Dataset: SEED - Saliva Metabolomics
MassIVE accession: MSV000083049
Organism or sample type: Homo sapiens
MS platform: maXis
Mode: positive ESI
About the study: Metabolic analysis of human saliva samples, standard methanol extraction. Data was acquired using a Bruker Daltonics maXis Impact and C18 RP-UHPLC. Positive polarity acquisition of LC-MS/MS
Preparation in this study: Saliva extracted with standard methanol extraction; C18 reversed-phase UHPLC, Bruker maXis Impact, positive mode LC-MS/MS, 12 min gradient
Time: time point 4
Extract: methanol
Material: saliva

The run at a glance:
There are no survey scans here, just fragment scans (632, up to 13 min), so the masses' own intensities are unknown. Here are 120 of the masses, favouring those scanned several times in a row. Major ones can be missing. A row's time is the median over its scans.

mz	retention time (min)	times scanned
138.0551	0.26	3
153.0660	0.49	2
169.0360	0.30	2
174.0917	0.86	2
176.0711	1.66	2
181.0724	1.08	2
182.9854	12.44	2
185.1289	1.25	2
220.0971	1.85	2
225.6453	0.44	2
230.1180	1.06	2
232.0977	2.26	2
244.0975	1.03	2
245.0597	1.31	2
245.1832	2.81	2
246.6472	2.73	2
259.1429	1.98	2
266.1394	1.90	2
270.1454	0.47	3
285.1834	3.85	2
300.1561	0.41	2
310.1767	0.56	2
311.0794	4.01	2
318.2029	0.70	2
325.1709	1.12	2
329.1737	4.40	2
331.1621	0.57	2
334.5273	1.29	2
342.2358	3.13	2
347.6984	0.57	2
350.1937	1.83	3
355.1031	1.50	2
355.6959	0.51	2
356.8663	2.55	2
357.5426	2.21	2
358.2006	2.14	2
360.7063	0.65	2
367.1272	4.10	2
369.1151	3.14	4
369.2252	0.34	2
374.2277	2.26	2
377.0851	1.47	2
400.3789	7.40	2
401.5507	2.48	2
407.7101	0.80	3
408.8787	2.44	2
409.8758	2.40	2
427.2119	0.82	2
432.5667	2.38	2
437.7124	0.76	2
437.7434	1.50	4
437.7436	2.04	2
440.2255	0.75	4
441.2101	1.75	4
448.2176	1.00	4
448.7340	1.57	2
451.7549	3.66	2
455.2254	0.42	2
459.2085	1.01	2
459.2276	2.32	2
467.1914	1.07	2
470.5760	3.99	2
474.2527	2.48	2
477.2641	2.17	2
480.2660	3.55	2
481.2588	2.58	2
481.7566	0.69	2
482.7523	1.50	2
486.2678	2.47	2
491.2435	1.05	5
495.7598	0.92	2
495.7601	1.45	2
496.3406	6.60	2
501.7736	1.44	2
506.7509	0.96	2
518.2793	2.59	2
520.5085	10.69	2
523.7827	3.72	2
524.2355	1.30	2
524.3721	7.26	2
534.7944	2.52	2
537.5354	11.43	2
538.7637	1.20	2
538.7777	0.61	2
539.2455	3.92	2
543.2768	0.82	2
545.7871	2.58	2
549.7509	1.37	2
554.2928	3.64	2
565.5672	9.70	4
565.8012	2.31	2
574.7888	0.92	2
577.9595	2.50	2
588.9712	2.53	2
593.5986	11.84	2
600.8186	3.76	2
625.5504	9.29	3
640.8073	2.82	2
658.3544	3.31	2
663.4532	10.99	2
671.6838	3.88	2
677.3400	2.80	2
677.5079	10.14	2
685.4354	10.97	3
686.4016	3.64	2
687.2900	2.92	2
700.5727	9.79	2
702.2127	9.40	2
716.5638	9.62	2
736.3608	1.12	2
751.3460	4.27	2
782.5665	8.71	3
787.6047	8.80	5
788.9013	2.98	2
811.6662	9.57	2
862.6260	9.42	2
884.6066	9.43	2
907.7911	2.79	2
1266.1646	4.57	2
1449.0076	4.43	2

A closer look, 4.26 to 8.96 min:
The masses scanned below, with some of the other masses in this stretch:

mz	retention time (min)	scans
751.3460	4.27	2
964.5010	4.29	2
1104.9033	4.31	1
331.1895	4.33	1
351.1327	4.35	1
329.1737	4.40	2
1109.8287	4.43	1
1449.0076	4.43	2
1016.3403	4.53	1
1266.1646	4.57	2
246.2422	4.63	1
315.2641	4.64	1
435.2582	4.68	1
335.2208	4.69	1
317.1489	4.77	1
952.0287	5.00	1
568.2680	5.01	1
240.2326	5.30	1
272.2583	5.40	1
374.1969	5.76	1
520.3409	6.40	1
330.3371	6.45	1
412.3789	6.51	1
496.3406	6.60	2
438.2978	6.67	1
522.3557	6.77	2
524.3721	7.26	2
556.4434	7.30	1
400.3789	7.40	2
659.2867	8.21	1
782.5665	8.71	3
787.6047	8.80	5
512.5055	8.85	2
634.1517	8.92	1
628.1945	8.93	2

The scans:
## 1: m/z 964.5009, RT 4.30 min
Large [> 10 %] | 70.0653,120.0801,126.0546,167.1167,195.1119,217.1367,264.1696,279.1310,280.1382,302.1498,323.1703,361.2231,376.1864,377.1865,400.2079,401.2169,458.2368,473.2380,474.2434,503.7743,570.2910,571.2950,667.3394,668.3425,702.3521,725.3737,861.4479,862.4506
Small ions: 120.0801 C8H10N+, 70.0653 C4H8N+. Possible markers: 70.0653 (proline immonium).

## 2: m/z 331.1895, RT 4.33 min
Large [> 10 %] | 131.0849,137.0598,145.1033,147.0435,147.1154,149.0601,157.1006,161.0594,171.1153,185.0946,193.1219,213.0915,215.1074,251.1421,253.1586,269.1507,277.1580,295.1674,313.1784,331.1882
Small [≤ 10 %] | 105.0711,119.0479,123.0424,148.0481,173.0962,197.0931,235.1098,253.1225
Ion formula probably C20H27O4+. (p = 0.58).
Peak assignments:
- m/z 131.0849 C10H11+
- m/z 137.0598 C8H9O2+
- m/z 147.0435 C9H7O2+
- m/z 149.0601 C9H9O2+
- m/z 157.1006 C12H13+
- m/z 161.0594 C10H9O2+
- m/z 173.0962 C12H13O+
- m/z 193.1219 C12H17O2+
- m/z 213.0915 C14H13O2+
- m/z 215.1074 C14H15O2+
- m/z 251.1421 C18H19O+
- m/z 253.1225 C17H17O2+
- m/z 253.1586 C18H21O+ (C2H6O3 lost)
- m/z 277.1580 C20H21O+ (3 H2O lost)
- m/z 313.1784 C20H25O3+ (H2O lost)
- m/z 331.1882 precursor

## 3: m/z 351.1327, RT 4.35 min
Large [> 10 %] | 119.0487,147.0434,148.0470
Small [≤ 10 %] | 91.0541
Ion C20H19N2O4+, likely [M+H]+ of C20H18N2O4; structure open. (p = 0.98).
Peak assignments:
- m/z 119.0487 C8H7O+
- m/z 147.0434 C9H7O2+
Structure candidates for C20H18N2O4 [M+H]+, most likely first:
- 0.38 O=C(C=Cc1ccc(O)cc1)NC(Cc1c[nH]c2ccccc12)C(=O)O
- 0.62 something else

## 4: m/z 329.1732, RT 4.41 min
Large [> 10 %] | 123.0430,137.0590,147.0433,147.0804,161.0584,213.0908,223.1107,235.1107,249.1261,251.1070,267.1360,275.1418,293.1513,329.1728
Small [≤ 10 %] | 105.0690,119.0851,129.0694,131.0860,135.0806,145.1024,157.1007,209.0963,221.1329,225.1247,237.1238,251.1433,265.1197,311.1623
The ion is C20H25O4+. (p = 0.97).
Peak assignments:
- m/z 105.0690 C8H9+
- m/z 119.0851 C9H11+
- m/z 129.0694 C10H9+
- m/z 131.0860 C10H11+
- m/z 135.0806 C9H11O+
- m/z 137.0590 C8H9O2+
- m/z 147.0433 C9H7O2+
- m/z 147.0804 C10H11O+
- m/z 157.1007 C12H13+
- m/z 209.0963 C15H13O+
- m/z 213.0908 C14H13O2+
- m/z 221.1329 C17H17+
- m/z 223.1107 C16H15O+
- m/z 235.1107 C17H15O+
- m/z 249.1261 C18H17O+
- m/z 251.1070 C17H15O2+
- m/z 251.1433 C18H19O+ (C2H6O3 lost)
- m/z 275.1418 C20H19O+ (3 H2O lost)
- m/z 329.1728 precursor

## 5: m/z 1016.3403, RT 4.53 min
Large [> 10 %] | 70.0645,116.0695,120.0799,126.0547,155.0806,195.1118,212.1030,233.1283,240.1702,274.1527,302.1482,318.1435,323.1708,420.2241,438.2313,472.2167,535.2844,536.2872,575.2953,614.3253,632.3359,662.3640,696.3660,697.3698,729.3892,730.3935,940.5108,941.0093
Small ions: 120.0799 C8H10N+, 70.0645 C4H8N+. Possible markers: 120.0799 (phenylalanine immonium), 70.0645 (proline immonium).

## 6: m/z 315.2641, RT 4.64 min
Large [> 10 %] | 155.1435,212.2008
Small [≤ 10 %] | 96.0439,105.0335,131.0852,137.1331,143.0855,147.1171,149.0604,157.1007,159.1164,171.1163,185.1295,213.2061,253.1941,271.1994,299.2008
The ion is C17H35N2O3+. (p = 0.99).
Peak assignments:
- m/z 96.0439 C5H6NO+
- m/z 131.0852 C10H11+
- m/z 137.1331 C10H17+
- m/z 149.0604 C9H9O2+
- m/z 155.1435 C10H19O+
- m/z 212.2008 C13H26NO+
Structure candidates for C17H34N2O3 [M+H]+, most likely first:
- 0.53 2-[3-(decanoylamino)propyl-dimethylazaniumyl]acetate, CCCCCCCCCC(=O)NCCC[N+](C)(C)CC(=O)[O-]
- 0.47 something else

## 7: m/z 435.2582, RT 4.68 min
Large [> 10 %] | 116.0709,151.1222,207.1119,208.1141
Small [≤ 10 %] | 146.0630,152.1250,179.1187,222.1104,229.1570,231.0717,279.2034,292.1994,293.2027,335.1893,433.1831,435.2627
Small ions: 151.1222 C9H15N2+, 116.0709 C5H10NO2+.

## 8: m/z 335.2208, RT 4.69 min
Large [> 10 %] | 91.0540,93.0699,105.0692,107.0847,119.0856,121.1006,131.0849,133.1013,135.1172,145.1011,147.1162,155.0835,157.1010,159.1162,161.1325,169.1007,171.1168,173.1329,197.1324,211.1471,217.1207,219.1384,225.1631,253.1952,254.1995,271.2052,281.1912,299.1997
Ion C20H31O4+, likely [M+H]+ of C20H30O4; structure open. (p = 0.90).
Peak assignments:
- m/z 91.0540 C7H7+
- m/z 93.0699 C7H9+
- m/z 105.0692 C8H9+
- m/z 107.0847 C8H11+
- m/z 119.0856 C9H11+
- m/z 121.1006 C9H13+
- m/z 131.0849 C10H11+
- m/z 133.1013 C10H13+
- m/z 135.1172 C10H15+
- m/z 145.1011 C11H13+
- m/z 147.1162 C11H15+
- m/z 157.1010 C12H13+
- m/z 159.1162 C12H15+
- m/z 161.1325 C12H17+
- m/z 169.1007 C13H13+
- m/z 171.1168 C13H15+
- m/z 173.1329 C13H17+
- m/z 219.1384 C14H19O2+
- m/z 225.1631 C17H21+
- m/z 253.1952 C19H25+
- m/z 271.2052 C19H27O+ (CH2O2 + H2O lost)
- m/z 281.1912 C20H25O+ (3 H2O lost)
- m/z 299.1997 C20H27O2+ (2 H2O lost)

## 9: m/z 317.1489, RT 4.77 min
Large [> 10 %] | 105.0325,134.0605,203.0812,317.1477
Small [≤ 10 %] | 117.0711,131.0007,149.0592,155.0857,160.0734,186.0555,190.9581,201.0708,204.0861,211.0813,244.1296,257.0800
Tentative formulas, best first: C17H21N2O4+ 0.22.

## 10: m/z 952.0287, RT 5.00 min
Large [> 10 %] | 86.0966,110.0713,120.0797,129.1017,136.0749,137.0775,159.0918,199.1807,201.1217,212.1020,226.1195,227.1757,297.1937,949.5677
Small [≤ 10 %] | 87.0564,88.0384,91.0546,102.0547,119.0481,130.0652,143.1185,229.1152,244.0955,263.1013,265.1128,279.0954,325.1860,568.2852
Small ions: 159.0918 C10H11N2+, 143.1185 C7H15N2O+, 130.0652 C9H8N+, 102.0547 C4H8NO2+, 91.0546 C7H7+, 88.0384 C3H6NO2+, 86.0966 C5H12N+. Possible markers: 159.0918 (tryptophan immonium), 86.0966 (leucine or isoleucine immonium).

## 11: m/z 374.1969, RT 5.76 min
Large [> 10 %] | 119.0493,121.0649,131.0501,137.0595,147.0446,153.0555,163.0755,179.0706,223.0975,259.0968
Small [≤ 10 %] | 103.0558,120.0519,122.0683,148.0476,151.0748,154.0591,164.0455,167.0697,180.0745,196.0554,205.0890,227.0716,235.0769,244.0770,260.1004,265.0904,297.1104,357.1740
Ion C21H28NO5+, likely [M+NH4]+ of C21H24O5; structure open. (p = 0.98).
Peak assignments:
- m/z 119.0493 C8H7O+
- m/z 121.0649 C8H9O+
- m/z 131.0501 C9H7O+
- m/z 137.0595 C8H9O2+
- m/z 147.0446 C9H7O2+
- m/z 151.0748 C9H11O2+
- m/z 153.0555 C8H9O3+
- m/z 163.0755 C10H11O2+
- m/z 167.0697 C9H11O3+
- m/z 179.0706 C10H11O3+
- m/z 223.0975 C12H15O4+
- m/z 227.0716 C14H11O3+
- m/z 259.0968 C15H15O4+
Structure candidates for C21H24O5 [M+NH4]+, most likely first:
- 0.09 COc1cccc(CCC(=O)C=CCCc2cc(O)c(O)c(OC)c2)c1 (in silico)
- 0.05 Gingerenone A, COc1cc(CCC=CC(=O)CCc2ccc(O)c(OC)c2)ccc1O
- 0.86 something else

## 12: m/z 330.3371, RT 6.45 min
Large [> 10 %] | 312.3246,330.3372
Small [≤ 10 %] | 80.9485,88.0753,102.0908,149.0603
The ion is C20H44NO2+. (p = 1.00).
Peak assignments:
- m/z 88.0753 C4H10NO+
- m/z 102.0908 C5H12NO+
- m/z 312.3246 C20H42NO+ (H2O lost)
- m/z 330.3372 precursor

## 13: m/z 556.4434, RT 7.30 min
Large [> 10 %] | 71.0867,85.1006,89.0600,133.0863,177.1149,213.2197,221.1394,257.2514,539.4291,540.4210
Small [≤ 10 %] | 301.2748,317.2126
The ion is C28H62NO9+. (p = 1.00).
Peak assignments:
- m/z 85.1006 C6H13+
- m/z 89.0600 C4H9O2+
- m/z 133.0863 C6H13O3+
- m/z 177.1149 C11H15NO+•
- m/z 221.1394 C10H21O5+
- m/z 301.2748 C18H37O3+

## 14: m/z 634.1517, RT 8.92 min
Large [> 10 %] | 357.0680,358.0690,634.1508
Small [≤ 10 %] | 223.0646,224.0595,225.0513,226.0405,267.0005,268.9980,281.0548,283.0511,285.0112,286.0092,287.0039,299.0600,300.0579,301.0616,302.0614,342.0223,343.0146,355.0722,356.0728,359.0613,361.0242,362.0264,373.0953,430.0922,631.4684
Tentative formulas, best first: C23H34NNaO16P+ 0.08.

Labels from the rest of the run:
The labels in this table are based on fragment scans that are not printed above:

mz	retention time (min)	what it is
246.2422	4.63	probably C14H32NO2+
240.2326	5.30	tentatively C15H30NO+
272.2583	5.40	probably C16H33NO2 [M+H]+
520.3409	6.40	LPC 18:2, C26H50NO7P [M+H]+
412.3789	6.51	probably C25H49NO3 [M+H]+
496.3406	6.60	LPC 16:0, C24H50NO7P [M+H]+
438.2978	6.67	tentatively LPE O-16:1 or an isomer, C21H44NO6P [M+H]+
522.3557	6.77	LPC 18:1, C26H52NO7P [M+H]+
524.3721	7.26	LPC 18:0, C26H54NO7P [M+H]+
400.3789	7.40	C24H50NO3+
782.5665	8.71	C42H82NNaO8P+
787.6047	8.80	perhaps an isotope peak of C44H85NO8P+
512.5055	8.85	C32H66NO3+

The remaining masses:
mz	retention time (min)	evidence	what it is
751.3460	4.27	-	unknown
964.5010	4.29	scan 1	unknown
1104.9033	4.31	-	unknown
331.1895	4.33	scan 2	tentatively C20H27O4+
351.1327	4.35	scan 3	probably C20H18N2O4 [M+H]+
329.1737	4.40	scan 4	C20H25O4+
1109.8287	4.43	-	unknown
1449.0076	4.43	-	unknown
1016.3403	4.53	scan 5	unknown
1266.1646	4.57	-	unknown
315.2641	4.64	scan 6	C17H35N2O3+
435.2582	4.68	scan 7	unknown
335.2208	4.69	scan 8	probably C20H30O4 [M+H]+
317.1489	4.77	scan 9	unknown
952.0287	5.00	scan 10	unknown
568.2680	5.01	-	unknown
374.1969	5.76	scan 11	probably C21H24O5 [M+NH4]+
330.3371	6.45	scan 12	C20H44NO2+
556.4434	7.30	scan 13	C28H62NO9+
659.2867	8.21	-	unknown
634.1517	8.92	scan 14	unknown
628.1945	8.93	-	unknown